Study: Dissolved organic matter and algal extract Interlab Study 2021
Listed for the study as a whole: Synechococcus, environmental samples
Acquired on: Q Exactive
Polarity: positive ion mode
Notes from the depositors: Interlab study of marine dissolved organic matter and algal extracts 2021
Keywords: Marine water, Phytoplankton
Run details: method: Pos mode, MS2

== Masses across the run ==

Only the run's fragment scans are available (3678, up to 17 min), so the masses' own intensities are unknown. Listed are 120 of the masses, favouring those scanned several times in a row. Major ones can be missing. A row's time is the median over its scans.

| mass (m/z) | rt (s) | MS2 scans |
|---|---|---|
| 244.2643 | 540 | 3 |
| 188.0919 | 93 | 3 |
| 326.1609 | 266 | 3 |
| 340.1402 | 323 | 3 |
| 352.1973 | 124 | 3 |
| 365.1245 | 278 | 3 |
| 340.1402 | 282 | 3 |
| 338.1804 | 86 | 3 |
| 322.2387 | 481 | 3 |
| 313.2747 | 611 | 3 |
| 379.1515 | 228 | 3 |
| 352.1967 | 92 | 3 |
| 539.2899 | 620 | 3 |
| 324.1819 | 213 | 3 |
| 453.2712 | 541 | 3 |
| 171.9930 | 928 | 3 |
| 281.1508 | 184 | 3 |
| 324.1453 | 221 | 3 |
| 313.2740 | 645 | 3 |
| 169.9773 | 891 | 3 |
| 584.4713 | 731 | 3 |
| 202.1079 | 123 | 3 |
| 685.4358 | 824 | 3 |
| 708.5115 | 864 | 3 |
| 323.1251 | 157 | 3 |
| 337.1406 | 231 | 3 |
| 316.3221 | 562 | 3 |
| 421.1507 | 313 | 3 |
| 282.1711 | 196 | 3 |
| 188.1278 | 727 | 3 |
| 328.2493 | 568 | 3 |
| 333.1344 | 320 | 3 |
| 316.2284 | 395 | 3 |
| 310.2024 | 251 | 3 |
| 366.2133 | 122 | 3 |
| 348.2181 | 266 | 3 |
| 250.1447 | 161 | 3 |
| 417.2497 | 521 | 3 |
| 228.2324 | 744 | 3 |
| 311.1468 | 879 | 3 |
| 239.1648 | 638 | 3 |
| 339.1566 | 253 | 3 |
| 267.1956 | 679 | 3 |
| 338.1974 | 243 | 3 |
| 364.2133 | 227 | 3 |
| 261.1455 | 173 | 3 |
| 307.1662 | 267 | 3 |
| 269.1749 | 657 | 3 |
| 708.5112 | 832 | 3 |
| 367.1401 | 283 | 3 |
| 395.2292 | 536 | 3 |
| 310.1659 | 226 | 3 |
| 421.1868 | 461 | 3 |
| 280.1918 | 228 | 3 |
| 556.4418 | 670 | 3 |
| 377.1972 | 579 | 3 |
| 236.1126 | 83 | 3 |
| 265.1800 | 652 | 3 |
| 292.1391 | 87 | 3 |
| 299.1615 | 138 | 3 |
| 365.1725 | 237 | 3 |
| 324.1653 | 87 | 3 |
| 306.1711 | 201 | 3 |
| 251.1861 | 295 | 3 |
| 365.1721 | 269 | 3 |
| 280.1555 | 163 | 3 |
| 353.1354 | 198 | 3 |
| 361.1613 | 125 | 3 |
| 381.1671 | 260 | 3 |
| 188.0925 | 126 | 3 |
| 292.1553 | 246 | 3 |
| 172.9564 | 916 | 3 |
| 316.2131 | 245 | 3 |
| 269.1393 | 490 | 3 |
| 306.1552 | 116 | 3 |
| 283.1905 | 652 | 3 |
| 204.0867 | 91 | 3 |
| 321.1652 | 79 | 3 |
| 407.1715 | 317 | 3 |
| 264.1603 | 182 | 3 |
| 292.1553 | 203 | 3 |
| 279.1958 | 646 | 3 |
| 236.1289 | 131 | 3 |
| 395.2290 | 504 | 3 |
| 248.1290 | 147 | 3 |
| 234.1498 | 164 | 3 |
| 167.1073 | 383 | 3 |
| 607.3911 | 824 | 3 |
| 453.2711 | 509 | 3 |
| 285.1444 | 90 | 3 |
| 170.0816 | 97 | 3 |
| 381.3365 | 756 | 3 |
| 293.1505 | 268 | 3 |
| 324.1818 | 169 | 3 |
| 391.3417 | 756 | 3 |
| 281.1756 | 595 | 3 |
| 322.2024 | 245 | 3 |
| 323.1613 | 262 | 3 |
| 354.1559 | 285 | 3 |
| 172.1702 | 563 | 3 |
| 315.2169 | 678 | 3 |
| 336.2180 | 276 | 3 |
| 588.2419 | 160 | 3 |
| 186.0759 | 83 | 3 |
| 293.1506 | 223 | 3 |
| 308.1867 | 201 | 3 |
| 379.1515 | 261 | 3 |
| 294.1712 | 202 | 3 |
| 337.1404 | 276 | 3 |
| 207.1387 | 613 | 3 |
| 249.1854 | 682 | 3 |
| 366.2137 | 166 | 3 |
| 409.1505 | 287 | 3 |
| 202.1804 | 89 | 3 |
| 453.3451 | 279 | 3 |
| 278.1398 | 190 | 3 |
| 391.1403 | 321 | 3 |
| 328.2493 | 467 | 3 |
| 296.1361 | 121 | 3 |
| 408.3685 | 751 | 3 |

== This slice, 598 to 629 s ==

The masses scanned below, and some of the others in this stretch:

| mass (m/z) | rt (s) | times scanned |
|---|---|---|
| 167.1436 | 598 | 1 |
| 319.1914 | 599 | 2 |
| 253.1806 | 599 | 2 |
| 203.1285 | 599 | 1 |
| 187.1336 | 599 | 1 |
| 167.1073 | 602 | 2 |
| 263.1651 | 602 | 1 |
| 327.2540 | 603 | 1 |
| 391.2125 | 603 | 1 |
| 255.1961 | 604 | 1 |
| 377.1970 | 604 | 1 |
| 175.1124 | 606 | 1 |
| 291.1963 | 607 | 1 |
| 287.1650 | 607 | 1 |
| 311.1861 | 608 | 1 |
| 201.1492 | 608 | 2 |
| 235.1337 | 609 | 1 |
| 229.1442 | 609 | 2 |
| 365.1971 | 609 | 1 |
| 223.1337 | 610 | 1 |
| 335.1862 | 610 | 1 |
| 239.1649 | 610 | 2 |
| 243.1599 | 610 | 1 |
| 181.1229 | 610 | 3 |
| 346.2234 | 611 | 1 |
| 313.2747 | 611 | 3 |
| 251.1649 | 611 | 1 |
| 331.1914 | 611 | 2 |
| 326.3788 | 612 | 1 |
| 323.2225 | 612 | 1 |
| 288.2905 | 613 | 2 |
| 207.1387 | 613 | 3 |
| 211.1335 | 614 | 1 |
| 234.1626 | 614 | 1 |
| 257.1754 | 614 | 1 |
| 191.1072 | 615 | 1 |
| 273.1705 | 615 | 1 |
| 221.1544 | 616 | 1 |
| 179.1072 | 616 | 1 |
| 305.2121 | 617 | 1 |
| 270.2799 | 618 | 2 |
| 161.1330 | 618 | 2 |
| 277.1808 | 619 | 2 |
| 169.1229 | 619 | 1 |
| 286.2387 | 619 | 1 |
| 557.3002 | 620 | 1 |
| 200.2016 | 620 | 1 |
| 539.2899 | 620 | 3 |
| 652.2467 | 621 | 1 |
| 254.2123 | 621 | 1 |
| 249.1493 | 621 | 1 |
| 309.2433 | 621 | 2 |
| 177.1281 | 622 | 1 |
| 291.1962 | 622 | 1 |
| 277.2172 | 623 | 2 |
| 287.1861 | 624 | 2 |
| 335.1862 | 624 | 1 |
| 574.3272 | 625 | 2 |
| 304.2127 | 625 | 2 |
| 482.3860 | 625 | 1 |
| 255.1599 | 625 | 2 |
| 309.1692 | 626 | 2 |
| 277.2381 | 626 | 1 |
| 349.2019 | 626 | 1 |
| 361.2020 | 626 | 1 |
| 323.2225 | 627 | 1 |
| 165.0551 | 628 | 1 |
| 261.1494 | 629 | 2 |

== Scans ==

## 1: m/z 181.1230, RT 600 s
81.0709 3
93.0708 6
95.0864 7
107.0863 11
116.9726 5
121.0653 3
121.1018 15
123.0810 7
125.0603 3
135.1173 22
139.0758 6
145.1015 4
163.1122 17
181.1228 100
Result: Putatively Dihydroactinidiolide (C11H16O2, [M+H]+): CC1(C)CCCC2(C)OC(=O)C=C12 Stereochemistry is not determined.
Fragment ions:
81.0709 = C6H9+
93.0708 = C7H9+ loss of C4H8O2
95.0864 = C7H11+ loss of C4H6O2
107.0863 = C8H11+ loss of C3H6O2
121.0653 = C8H9O+ loss of C3H8O
125.0603 = C7H9O2+ loss of C4H8
135.1173 = C10H15+ loss of CH2O2
139.0758 = C8H11O2+ loss of C3H6
145.1015 = C11H13+ loss of 2 H2O
163.1122 = C11H15O+ loss of H2O
181.1228 = C11H17O2+ (precursor)

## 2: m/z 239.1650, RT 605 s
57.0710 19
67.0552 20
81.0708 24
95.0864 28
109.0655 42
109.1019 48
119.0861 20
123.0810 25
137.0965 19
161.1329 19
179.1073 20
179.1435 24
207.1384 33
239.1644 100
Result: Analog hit: Walleminone | C=C1CC(O)C(O)C(C)C(=O)CC2C1CC2(C)C | [M+H]+ | delta -14.0157 | -CH2. 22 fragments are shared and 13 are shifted. Ion C14H23O3+, neutral C14H22O3. The link is tentative.
Fragment ions:
57.0710 = C4H9+
67.0552 = C5H7+
81.0708 = C6H9+
95.0864 = C7H11+
109.0655 = C7H9O+
109.1019 = C8H13+
119.0861 = C9H11+
137.0965 = C9H13O+
161.1329 = C12H17+ loss of C2H6O3
179.1073 = C11H15O2+ loss of C3H8O
179.1435 = C12H19O+ loss of C2H4O2
239.1644 = C14H23O3+ (precursor)

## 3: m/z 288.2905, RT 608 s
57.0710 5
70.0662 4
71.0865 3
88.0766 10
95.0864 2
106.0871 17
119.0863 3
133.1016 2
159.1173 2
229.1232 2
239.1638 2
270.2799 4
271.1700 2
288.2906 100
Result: Ion formula C17H38NO2+; adduct and structure open.
Fragment ions:
57.0710 = C4H9+
71.0865 = C5H11+
95.0864 = C7H11+
270.2799 = C17H36NO+ loss of H2O
288.2906 = C17H38NO2+ (precursor)

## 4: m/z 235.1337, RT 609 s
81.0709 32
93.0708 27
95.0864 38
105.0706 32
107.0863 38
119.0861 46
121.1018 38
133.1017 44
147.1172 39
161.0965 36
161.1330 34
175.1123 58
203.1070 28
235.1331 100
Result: Ion formula C14H19O3+; adduct and structure open.
Fragment ions:
81.0709 = C6H9+
93.0708 = C7H9+
95.0864 = C7H11+
105.0706 = C8H9+
107.0863 = C8H11+
119.0861 = C9H11+
147.1172 = C11H15+ loss of C3H4O3
161.0965 = C11H13O+ loss of C3H6O2
161.1330 = C12H17+ loss of C2H2O3
175.1123 = C12H15O+ loss of C2H4O2
203.1070 = C13H15O2+ loss of CH4O
235.1331 = C14H19O3+ (precursor)

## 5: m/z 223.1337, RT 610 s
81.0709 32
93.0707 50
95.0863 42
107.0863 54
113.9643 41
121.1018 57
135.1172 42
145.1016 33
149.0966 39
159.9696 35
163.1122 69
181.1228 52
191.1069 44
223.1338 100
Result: Ion formula C13H19O3+; adduct and structure open.
Fragment ions:
81.0709 = C6H9+
93.0707 = C7H9+
95.0863 = C7H11+
107.0863 = C8H11+
135.1172 = C10H15+ loss of C3H4O3
145.1016 = C11H13+ loss of C2H6O3
149.0966 = C10H13O+ loss of C3H6O2
163.1122 = C11H15O+ loss of C2H4O2
181.1228 = C11H17O2+ loss of C2H2O
191.1069 = C12H15O2+ loss of CH4O
223.1338 = C13H19O3+ (precursor)

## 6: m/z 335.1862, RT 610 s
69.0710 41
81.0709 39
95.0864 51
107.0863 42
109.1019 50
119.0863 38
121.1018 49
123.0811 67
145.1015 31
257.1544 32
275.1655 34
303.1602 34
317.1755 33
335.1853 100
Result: Ion formula C19H27O5+; adduct and structure open.
Fragment ions:
69.0710 = C5H9+
81.0709 = C6H9+
95.0864 = C7H11+
107.0863 = C8H11+
109.1019 = C8H13+
119.0863 = C9H11+
145.1015 = C11H13+
257.1544 = C17H21O2+ loss of C2H6O3
275.1655 = C17H23O3+ loss of C2H4O2
303.1602 = C18H23O4+ loss of CH4O
317.1755 = C19H25O4+ loss of H2O
335.1853 = C19H27O5+ (precursor)

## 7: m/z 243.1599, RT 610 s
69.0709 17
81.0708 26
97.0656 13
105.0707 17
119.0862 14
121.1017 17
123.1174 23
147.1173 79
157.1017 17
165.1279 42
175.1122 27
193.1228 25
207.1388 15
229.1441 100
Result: A weak lead: FA 12:2;O2 methyl ester, C13H22O4, [M+H]+.
Fragment ions:
69.0709 = C5H9+
81.0708 = C6H9+
97.0656 = C6H9O+
105.0707 = C8H9+
119.0862 = C9H11+
123.1174 = C9H15+
147.1173 = C11H15+
157.1017 = C12H13+
165.1279 = C11H17O+ loss of C2H6O3
175.1122 = C12H15O+
193.1228 = C12H17O2+
207.1388 = C13H19O2+ loss of 2 H2O
229.1441 = C12H21O4+ loss of CH2

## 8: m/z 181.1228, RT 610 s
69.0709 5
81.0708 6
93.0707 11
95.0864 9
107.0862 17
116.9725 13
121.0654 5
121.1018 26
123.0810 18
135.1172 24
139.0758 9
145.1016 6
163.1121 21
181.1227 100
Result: Ion formula C11H17O2+; adduct and structure open.
Fragment ions:
69.0709 = C5H9+
81.0708 = C6H9+
93.0707 = C7H9+ loss of C4H8O2
95.0864 = C7H11+ loss of C4H6O2
107.0862 = C8H11+ loss of C3H6O2
121.0654 = C8H9O+ loss of C3H8O
135.1172 = C10H15+ loss of CH2O2
139.0758 = C8H11O2+ loss of C3H6
145.1016 = C11H13+ loss of 2 H2O
163.1121 = C11H15O+ loss of H2O
181.1227 = C11H17O2+ (precursor)

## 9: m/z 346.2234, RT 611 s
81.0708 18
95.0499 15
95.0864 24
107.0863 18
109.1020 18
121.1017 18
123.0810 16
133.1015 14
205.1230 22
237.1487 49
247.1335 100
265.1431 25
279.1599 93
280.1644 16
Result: Likely formula C17H28O6 ([M+NH4]+, ion C17H32NO6+).
Fragment ions:
81.0708 = C6H9+
95.0499 = C6H7O+
95.0864 = C7H11+
107.0863 = C8H11+
109.1020 = C8H13+
237.1487 = C14H21O3+
247.1335 = C15H19O3+
265.1431 = C15H21O4+
279.1599 = C16H23O4+

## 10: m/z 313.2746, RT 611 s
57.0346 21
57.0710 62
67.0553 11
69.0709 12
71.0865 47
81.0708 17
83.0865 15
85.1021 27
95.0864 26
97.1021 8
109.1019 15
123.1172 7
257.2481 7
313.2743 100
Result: Ion formula C19H37O3+; adduct and structure open.
Fragment ions:
57.0346 = C3H5O+
57.0710 = C4H9+
67.0553 = C5H7+
69.0709 = C5H9+
71.0865 = C5H11+
81.0708 = C6H9+
83.0865 = C6H11+
85.1021 = C6H13+
95.0864 = C7H11+
97.1021 = C7H13+
109.1019 = C8H13+
123.1172 = C9H15+
257.2481 = C16H33O2+ loss of C3H4O
313.2743 = C19H37O3+ (precursor)

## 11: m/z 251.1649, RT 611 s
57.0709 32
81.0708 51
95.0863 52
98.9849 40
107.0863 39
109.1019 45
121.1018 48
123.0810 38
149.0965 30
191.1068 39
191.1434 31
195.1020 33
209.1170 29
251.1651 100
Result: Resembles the [M+H-H2O]+ spectrum of 2-Methyl-6-methylidene-9-propan-2-yl-11-oxatricyclo[6.2.1.01,5]undecan-8-ol (C=C1CC2(O)OC3(CC2C(C)C)C(C)CCC13, m/z 219.1743); the precursor differs by +O2. (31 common, 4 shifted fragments) Ion formula C15H23O3+. Reads as two more oxygens. The link is tentative.
Fragment ions:
57.0709 = C4H9+
81.0708 = C6H9+
95.0863 = C7H11+
107.0863 = C8H11+
109.1019 = C8H13+
149.0965 = C10H13O+
191.1068 = C12H15O2+ loss of C3H8O
191.1434 = C13H19O+ loss of C2H4O2
195.1020 = C11H15O3+ loss of C4H8
209.1170 = C12H17O3+ loss of C3H6
251.1651 = C15H23O3+ (precursor)

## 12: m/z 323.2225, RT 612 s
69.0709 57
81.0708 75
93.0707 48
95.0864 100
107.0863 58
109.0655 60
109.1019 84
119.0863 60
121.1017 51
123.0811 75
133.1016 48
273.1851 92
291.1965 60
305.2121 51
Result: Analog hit: FA 18:3;O2 | [M+H-H2O]+ | delta +30.0106 | +CH2O. (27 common, 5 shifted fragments) Ion formula C19H31O4+. The link is tentative.
Fragment ions:
69.0709 = C5H9+
81.0708 = C6H9+
93.0707 = C7H9+
95.0864 = C7H11+
107.0863 = C8H11+
109.0655 = C7H9O+
109.1019 = C8H13+
119.0863 = C9H11+
305.2121 = C19H29O3+ loss of H2O

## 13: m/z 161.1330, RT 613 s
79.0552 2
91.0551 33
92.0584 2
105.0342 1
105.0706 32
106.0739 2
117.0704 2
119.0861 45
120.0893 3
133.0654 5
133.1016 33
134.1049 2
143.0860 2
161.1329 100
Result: Ion formula C12H17+; adduct and structure open.
Fragment ions:
91.0551 = C7H7+ loss of C5H10
105.0706 = C8H9+ loss of C4H8
119.0861 = C9H11+ loss of C3H6
161.1329 = C12H17+ (precursor)
Possible structures for C12H18O [M+H-H2O]+ (probability):
CC1(C)C2CC=C(C3(O)CC3)C1C2, p=0.06
2-ethenyl-6-ethylidenebicyclo[2.2.2]octan-2-ol, C=CC1(O)CC2CCC1C(=CC)C2, p=0.06
something else, p=0.88

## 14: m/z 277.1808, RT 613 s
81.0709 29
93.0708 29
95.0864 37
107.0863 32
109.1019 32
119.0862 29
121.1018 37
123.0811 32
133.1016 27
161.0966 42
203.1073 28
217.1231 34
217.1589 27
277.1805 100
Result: Ion formula C17H25O3+; adduct and structure open.
Fragment ions:
81.0709 = C6H9+
93.0708 = C7H9+
95.0864 = C7H11+
107.0863 = C8H11+
109.1019 = C8H13+
119.0862 = C9H11+
161.0966 = C11H13O+
203.1073 = C13H15O2+ loss of C4H10O
217.1231 = C14H17O2+ loss of C3H8O
217.1589 = C15H21O+ loss of C2H4O2
277.1805 = C17H25O3+ (precursor)

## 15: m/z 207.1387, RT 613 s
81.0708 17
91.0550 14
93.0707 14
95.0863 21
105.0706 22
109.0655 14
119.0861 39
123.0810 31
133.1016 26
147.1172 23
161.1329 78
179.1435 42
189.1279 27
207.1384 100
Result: Elutes with scan 7, and the two masses fit one molecule, C13H22O4, as [M+H]+ there and [M+H-2H2O]+ here. The ion is then C13H19O2+.
Fragment ions:
81.0708 = C6H9+
91.0550 = C7H7+
93.0707 = C7H9+
95.0863 = C7H11+
105.0706 = C8H9+
109.0655 = C7H9O+ loss of C6H10O
119.0861 = C9H11+ loss of C4H8O2
147.1172 = C11H15+ loss of C2H4O2
161.1329 = C12H17+ loss of CH2O2
179.1435 = C12H19O+ loss of CO
189.1279 = C13H17O+ loss of H2O
207.1384 = C13H19O2+ (precursor)

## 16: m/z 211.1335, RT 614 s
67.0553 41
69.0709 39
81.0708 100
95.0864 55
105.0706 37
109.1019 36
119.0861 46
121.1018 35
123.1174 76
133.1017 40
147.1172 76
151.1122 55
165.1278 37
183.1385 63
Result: Ion formula C12H19O3+; adduct and structure open.
Fragment ions:
67.0553 = C5H7+
69.0709 = C5H9+
81.0708 = C6H9+
95.0864 = C7H11+
105.0706 = C8H9+
109.1019 = C8H13+
119.0861 = C9H11+ loss of C3H8O3
123.1174 = C9H15+ loss of C3H4O3
147.1172 = C11H15+ loss of CH2O2 + H2O
151.1122 = C10H15O+ loss of C2H4O2
165.1278 = C11H17O+ loss of CH2O2
183.1385 = C11H19O2+ loss of CO

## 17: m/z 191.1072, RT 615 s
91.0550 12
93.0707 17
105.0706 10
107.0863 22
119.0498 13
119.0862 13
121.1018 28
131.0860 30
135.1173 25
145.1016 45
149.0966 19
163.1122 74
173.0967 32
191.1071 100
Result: Ion formula C12H15O2+; adduct and structure open.
Fragment ions:
91.0550 = C7H7+
93.0707 = C7H9+ loss of C5H6O2
105.0706 = C8H9+ loss of C4H6O2
107.0863 = C8H11+ loss of C4H4O2
119.0498 = C8H7O+ loss of C4H8O
119.0862 = C9H11+ loss of C3H4O2
131.0860 = C10H11+ loss of C2H4O2
135.1173 = C10H15+ loss of C2O2
145.1016 = C11H13+ loss of CH2O2
149.0966 = C10H13O+ loss of C2H2O
163.1122 = C11H15O+ loss of CO
173.0967 = C12H13O+ loss of H2O
191.1071 = C12H15O2+ (precursor)

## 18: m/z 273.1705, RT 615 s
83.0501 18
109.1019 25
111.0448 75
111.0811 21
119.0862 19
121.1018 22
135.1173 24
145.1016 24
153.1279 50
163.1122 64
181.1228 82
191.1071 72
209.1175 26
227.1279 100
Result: Likely formula C14H24O5 ([M+H]+, ion C14H25O5+).
Fragment ions:
83.0501 = C5H7O+
109.1019 = C8H13+
111.0448 = C6H7O2+
111.0811 = C7H11O+
119.0862 = C9H11+
135.1173 = C10H15+
145.1016 = C11H13+
153.1279 = C10H17O+
163.1122 = C11H15O+
181.1228 = C11H17O2+ loss of C3H8O3
191.1071 = C12H15O2+
209.1175 = C12H17O3+
227.1279 = C12H19O4+ loss of C2H6O

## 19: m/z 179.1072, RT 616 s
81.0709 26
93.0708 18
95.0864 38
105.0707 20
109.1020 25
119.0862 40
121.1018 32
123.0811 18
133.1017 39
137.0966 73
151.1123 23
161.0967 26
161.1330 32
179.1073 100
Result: Ion formula C11H15O2+; adduct and structure open.
Fragment ions:
81.0709 = C6H9+ loss of C5H6O2
93.0708 = C7H9+ loss of C4H6O2
95.0864 = C7H11+ loss of C4H4O2
105.0707 = C8H9+ loss of C3H6O2
109.1020 = C8H13+ loss of C3H2O2
119.0862 = C9H11+ loss of C2H4O2
137.0966 = C9H13O+ loss of C2H2O
151.1123 = C10H15O+ loss of CO
161.0967 = C11H13O+ loss of H2O
179.1073 = C11H15O2+ (precursor)

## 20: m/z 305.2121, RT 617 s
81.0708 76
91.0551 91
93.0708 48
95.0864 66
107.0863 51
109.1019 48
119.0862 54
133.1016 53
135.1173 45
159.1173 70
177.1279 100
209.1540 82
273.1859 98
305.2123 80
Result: Ion formula C19H29O3+; adduct and structure open.
Fragment ions:
81.0708 = C6H9+
91.0551 = C7H7+
93.0708 = C7H9+
95.0864 = C7H11+
107.0863 = C8H11+
109.1019 = C8H13+
119.0862 = C9H11+
135.1173 = C10H15+
159.1173 = C12H15+
177.1279 = C12H17O+
209.1540 = C13H21O2+ loss of C6H8O
273.1859 = C18H25O2+ loss of CH4O
305.2123 = C19H29O3+ (precursor)
Possible structures for C19H28O3 [M+H]+ (probability):
methyl 12-hexa-1,3-dienoxydodeca-6,9,11-trienoate, CCC=CC=COC=CC=CCC=CCCCCC(=O)OC, p=0.08
methyl 8-(3-oxo-2-pent-2-ynylcyclopenten-1-yl)octanoate, CCC#CCC1=C(CCCCCCCC(=O)OC)CCC1=O, p=0.03
something else, p=0.89

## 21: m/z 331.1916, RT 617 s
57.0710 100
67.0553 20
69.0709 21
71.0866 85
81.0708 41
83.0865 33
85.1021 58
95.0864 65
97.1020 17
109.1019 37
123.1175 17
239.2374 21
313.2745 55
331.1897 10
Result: Ion formula C20H27O4+; adduct and structure open.
Fragment ions:
57.0710 = C4H9+
67.0553 = C5H7+
69.0709 = C5H9+
71.0866 = C5H11+
81.0708 = C6H9+
83.0865 = C6H11+
85.1021 = C6H13+
95.0864 = C7H11+
97.1020 = C7H13+
109.1019 = C8H13+
123.1175 = C9H15+
331.1897 = C20H27O4+ (precursor)

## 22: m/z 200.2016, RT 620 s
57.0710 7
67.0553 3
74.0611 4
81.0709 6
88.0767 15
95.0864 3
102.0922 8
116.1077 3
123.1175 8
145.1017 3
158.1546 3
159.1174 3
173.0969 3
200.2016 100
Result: Likely formula C12H25NO ([M+H]+, ion C12H26NO+).
Fragment ions:
57.0710 = C4H9+
67.0553 = C5H7+
74.0611 = C3H8NO+
81.0709 = C6H9+
88.0767 = C4H10NO+
95.0864 = C7H11+
102.0922 = C5H12NO+ loss of C7H14
116.1077 = C6H14NO+ loss of C6H12
123.1175 = C9H15+
158.1546 = C9H20NO+ loss of C3H6
200.2016 = C12H26NO+ (precursor)

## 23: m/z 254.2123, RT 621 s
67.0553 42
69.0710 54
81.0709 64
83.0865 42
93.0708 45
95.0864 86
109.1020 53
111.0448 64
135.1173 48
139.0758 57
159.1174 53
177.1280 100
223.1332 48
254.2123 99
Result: Ion formula C15H28NO2+; adduct and structure open.
Fragment ions:
67.0553 = C5H7+
69.0710 = C5H9+
81.0709 = C6H9+
83.0865 = C6H11+
93.0708 = C7H9+
95.0864 = C7H11+
109.1020 = C8H13+
111.0448 = C6H7O2+
135.1173 = C10H15+
139.0758 = C8H11O2+
159.1174 = C12H15+
177.1280 = C12H17O+
254.2123 = C15H28NO2+ (precursor)

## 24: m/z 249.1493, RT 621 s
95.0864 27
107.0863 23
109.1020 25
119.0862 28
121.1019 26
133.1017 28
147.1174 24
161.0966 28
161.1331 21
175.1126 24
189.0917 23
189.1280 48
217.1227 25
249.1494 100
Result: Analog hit: Walleminone | C=C1CC(O)C(O)C(C)C(=O)CC2C1CC2(C)C | [M+H-H2O]+ | delta +13.9793 | +O -H2. (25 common, 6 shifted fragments) Ion formula C15H21O3+. The link is tentative.
Fragment ions:
95.0864 = C7H11+
107.0863 = C8H11+
109.1020 = C8H13+
119.0862 = C9H11+
147.1174 = C11H15+
161.0966 = C11H13O+ loss of C4H8O2
161.1331 = C12H17+ loss of C3H4O3
175.1126 = C12H15O+ loss of C3H6O2
189.0917 = C12H13O2+ loss of C3H8O
189.1280 = C13H17O+ loss of C2H4O2
249.1494 = C15H21O3+ (precursor)

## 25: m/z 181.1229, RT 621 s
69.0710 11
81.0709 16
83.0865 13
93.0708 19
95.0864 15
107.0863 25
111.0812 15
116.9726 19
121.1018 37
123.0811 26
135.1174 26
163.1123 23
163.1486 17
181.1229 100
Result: Ion formula C11H17O2+; adduct and structure open.
Fragment ions:
69.0710 = C5H9+
81.0709 = C6H9+
83.0865 = C6H11+ loss of C5H6O2
93.0708 = C7H9+ loss of C4H8O2
95.0864 = C7H11+ loss of C4H6O2
107.0863 = C8H11+ loss of C3H6O2
111.0812 = C7H11O+ loss of C4H6O
135.1174 = C10H15+ loss of CH2O2
163.1123 = C11H15O+ loss of H2O
181.1229 = C11H17O2+ (precursor)

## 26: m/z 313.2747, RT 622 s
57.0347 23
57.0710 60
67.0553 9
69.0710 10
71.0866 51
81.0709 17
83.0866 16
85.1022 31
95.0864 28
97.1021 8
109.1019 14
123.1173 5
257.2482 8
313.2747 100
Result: Ion formula C19H37O3+; adduct and structure open.
Fragment ions:
57.0347 = C3H5O+
57.0710 = C4H9+
67.0553 = C5H7+
69.0710 = C5H9+
71.0866 = C5H11+
81.0709 = C6H9+
83.0866 = C6H11+
85.1022 = C6H13+
95.0864 = C7H11+
97.1021 = C7H13+
109.1019 = C8H13+
123.1173 = C9H15+
257.2482 = C16H33O2+ loss of C3H4O
313.2747 = C19H37O3+ (precursor)

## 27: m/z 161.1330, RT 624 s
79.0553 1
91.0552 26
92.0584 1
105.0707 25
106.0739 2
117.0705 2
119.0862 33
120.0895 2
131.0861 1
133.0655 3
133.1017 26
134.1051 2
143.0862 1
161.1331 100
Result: Ion formula C12H17+; adduct and structure open.
Fragment ions:
91.0552 = C7H7+ loss of C5H10
105.0707 = C8H9+ loss of C4H8
117.0705 = C9H9+ loss of C3H8
119.0862 = C9H11+ loss of C3H6
161.1331 = C12H17+ (precursor)
Possible structures for C12H18O [M+H-H2O]+ (probability):
CC1(C)C2CC=C(C3(O)CC3)C1C2, p=0.13
2-ethenyl-6-ethylidenebicyclo[2.2.2]octan-2-ol, C=CC1(O)CC2CCC1C(=CC)C2, p=0.08
something else, p=0.79

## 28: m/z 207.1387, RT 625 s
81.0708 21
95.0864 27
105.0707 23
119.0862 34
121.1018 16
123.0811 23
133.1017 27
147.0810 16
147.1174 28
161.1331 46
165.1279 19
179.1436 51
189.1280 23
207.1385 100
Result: This mass peaks at the same time as that of scan 7, and the two masses fit one molecule, C13H22O4, as [M+H]+ there and [M+H-2H2O]+ here. That would make the ion C13H19O2+.
Fragment ions:
81.0708 = C6H9+
95.0864 = C7H11+
105.0707 = C8H9+
119.0862 = C9H11+ loss of C4H8O2
147.0810 = C10H11O+ loss of C3H8O
147.1174 = C11H15+ loss of C2H4O2
161.1331 = C12H17+ loss of CH2O2
165.1279 = C11H17O+ loss of C2H2O
179.1436 = C12H19O+ loss of CO
189.1280 = C13H17O+ loss of H2O
207.1385 = C13H19O2+ (precursor)

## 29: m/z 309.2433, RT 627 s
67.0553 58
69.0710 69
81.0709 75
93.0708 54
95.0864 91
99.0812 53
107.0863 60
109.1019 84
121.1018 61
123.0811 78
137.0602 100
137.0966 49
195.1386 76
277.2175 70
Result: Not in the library, but it fragments like FA 18:3;O offset by +14.0157 = +CH2. (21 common, 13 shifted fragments) So [M+H]+ of C19H32O3. The formula is firmer than the structure.
Fragment ions:
67.0553 = C5H7+
69.0710 = C5H9+
81.0709 = C6H9+
93.0708 = C7H9+
95.0864 = C7H11+
99.0812 = C6H11O+
107.0863 = C8H11+
109.1019 = C8H13+
137.0966 = C9H13O+
277.2175 = C18H29O2+ loss of CH4O

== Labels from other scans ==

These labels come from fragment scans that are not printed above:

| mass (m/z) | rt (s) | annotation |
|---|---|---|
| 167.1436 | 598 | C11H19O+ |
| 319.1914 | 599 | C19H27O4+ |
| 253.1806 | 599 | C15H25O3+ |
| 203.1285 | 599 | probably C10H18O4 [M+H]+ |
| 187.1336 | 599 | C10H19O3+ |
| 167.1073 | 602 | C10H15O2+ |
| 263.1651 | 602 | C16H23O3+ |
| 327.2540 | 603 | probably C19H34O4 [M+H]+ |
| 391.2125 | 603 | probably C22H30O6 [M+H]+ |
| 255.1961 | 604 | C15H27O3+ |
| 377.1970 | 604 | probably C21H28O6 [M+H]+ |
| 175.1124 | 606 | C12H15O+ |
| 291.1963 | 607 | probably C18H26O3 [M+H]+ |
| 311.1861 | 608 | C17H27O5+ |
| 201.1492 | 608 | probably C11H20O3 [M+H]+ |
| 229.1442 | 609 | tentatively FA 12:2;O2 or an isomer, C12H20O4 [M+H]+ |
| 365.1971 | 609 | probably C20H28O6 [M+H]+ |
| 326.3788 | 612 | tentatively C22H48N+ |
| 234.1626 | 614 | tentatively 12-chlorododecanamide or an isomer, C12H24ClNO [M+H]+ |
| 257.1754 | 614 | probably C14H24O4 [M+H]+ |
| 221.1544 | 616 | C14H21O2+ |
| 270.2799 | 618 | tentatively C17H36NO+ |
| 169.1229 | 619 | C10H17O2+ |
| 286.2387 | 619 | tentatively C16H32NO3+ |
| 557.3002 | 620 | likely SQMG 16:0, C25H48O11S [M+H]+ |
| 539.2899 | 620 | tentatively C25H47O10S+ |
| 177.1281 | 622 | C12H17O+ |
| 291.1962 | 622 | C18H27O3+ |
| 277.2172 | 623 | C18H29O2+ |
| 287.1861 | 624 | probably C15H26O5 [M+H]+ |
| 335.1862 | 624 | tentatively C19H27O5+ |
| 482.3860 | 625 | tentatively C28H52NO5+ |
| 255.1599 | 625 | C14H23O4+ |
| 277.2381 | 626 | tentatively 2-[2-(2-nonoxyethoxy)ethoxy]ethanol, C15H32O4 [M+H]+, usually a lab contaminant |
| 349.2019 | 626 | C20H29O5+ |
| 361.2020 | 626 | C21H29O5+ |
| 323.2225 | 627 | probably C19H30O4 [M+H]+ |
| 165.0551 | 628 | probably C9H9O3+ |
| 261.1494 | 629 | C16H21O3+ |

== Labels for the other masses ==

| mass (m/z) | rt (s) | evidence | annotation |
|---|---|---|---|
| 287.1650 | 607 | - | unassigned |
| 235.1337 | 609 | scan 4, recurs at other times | C14H19O3+ (perhaps background, or a peak's tail) |
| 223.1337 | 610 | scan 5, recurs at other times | C13H19O3+ (perhaps background, or a peak's tail) |
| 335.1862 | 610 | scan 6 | C19H27O5+ |
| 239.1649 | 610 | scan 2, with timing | probably [M+H-H2O]+ of the molecule that gives 257.1754 (C14H24O4) |
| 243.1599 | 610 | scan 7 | tentatively FA 12:2;O2 methyl ester, C13H22O4 [M+H]+ |
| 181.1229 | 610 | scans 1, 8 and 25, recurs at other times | putatively Dihydroactinidiolide, C11H16O2 [M+H]+ (perhaps background, or a peak's tail) |
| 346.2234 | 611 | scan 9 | probably C17H28O6 [M+NH4]+ |
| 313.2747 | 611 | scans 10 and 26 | C19H37O3+ |
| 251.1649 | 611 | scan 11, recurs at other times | C15H23O3+ (perhaps background, or a peak's tail) |
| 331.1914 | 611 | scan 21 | C20H27O4+ |
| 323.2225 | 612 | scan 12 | C19H31O4+ |
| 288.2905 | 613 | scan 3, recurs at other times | C17H38NO2+ (perhaps background, or a peak's tail) |
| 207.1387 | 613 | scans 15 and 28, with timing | probably [M+H-2H2O]+ of the molecule that gives 243.1599 (tentatively FA 12:2;O2 methyl ester) |
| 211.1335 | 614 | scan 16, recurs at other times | C12H19O3+ (perhaps background, or a peak's tail) |
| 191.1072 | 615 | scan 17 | C12H15O2+ |
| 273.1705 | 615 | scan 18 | probably C14H24O5 [M+H]+ |
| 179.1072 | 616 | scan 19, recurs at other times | C11H15O2+ (perhaps background, or a peak's tail) |
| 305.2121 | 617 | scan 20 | C19H29O3+ |
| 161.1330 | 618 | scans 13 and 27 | C12H17+ |
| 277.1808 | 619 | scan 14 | C17H25O3+ |
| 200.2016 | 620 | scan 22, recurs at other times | probably C12H25NO [M+H]+ (perhaps background, or a peak's tail) |
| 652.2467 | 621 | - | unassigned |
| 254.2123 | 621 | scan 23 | C15H28NO2+ |
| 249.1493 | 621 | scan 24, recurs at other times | C15H21O3+ (perhaps background, or a peak's tail) |
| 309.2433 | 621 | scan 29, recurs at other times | probably C19H32O3 [M+H]+ (perhaps background, or a peak's tail) |
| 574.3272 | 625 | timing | probably [M+NH4]+ of the molecule that gives 557.3002 (likely SQMG 16:0) |
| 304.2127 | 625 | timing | probably [M+NH4]+ of the molecule that gives 287.1861 (C15H26O5) |
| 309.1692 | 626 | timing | probably [M+Na]+ of the molecule that gives 287.1861 (C15H26O5) |

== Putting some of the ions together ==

- At 610 s, 2 masses probably come from one molecule, tentatively FA 12:2;O2 methyl ester (C13H22O4): 243.1599 [M+H]+ and 207.1387 [M+H-2H2O]+.
- At 614 s, 2 masses probably come from one molecule, C14H24O4: 257.1754 [M+H]+ and 239.1649 [M+H-H2O]+.
- At 620 s, 2 masses probably come from one molecule, likely SQMG 16:0 (C25H48O11S): 557.3002 [M+H]+ and 574.3272 [M+NH4]+.
- At 624 s, 3 masses probably come from one molecule, C15H26O5: 287.1861 [M+H]+, 309.1692 [M+Na]+ and 304.2127 [M+NH4]+.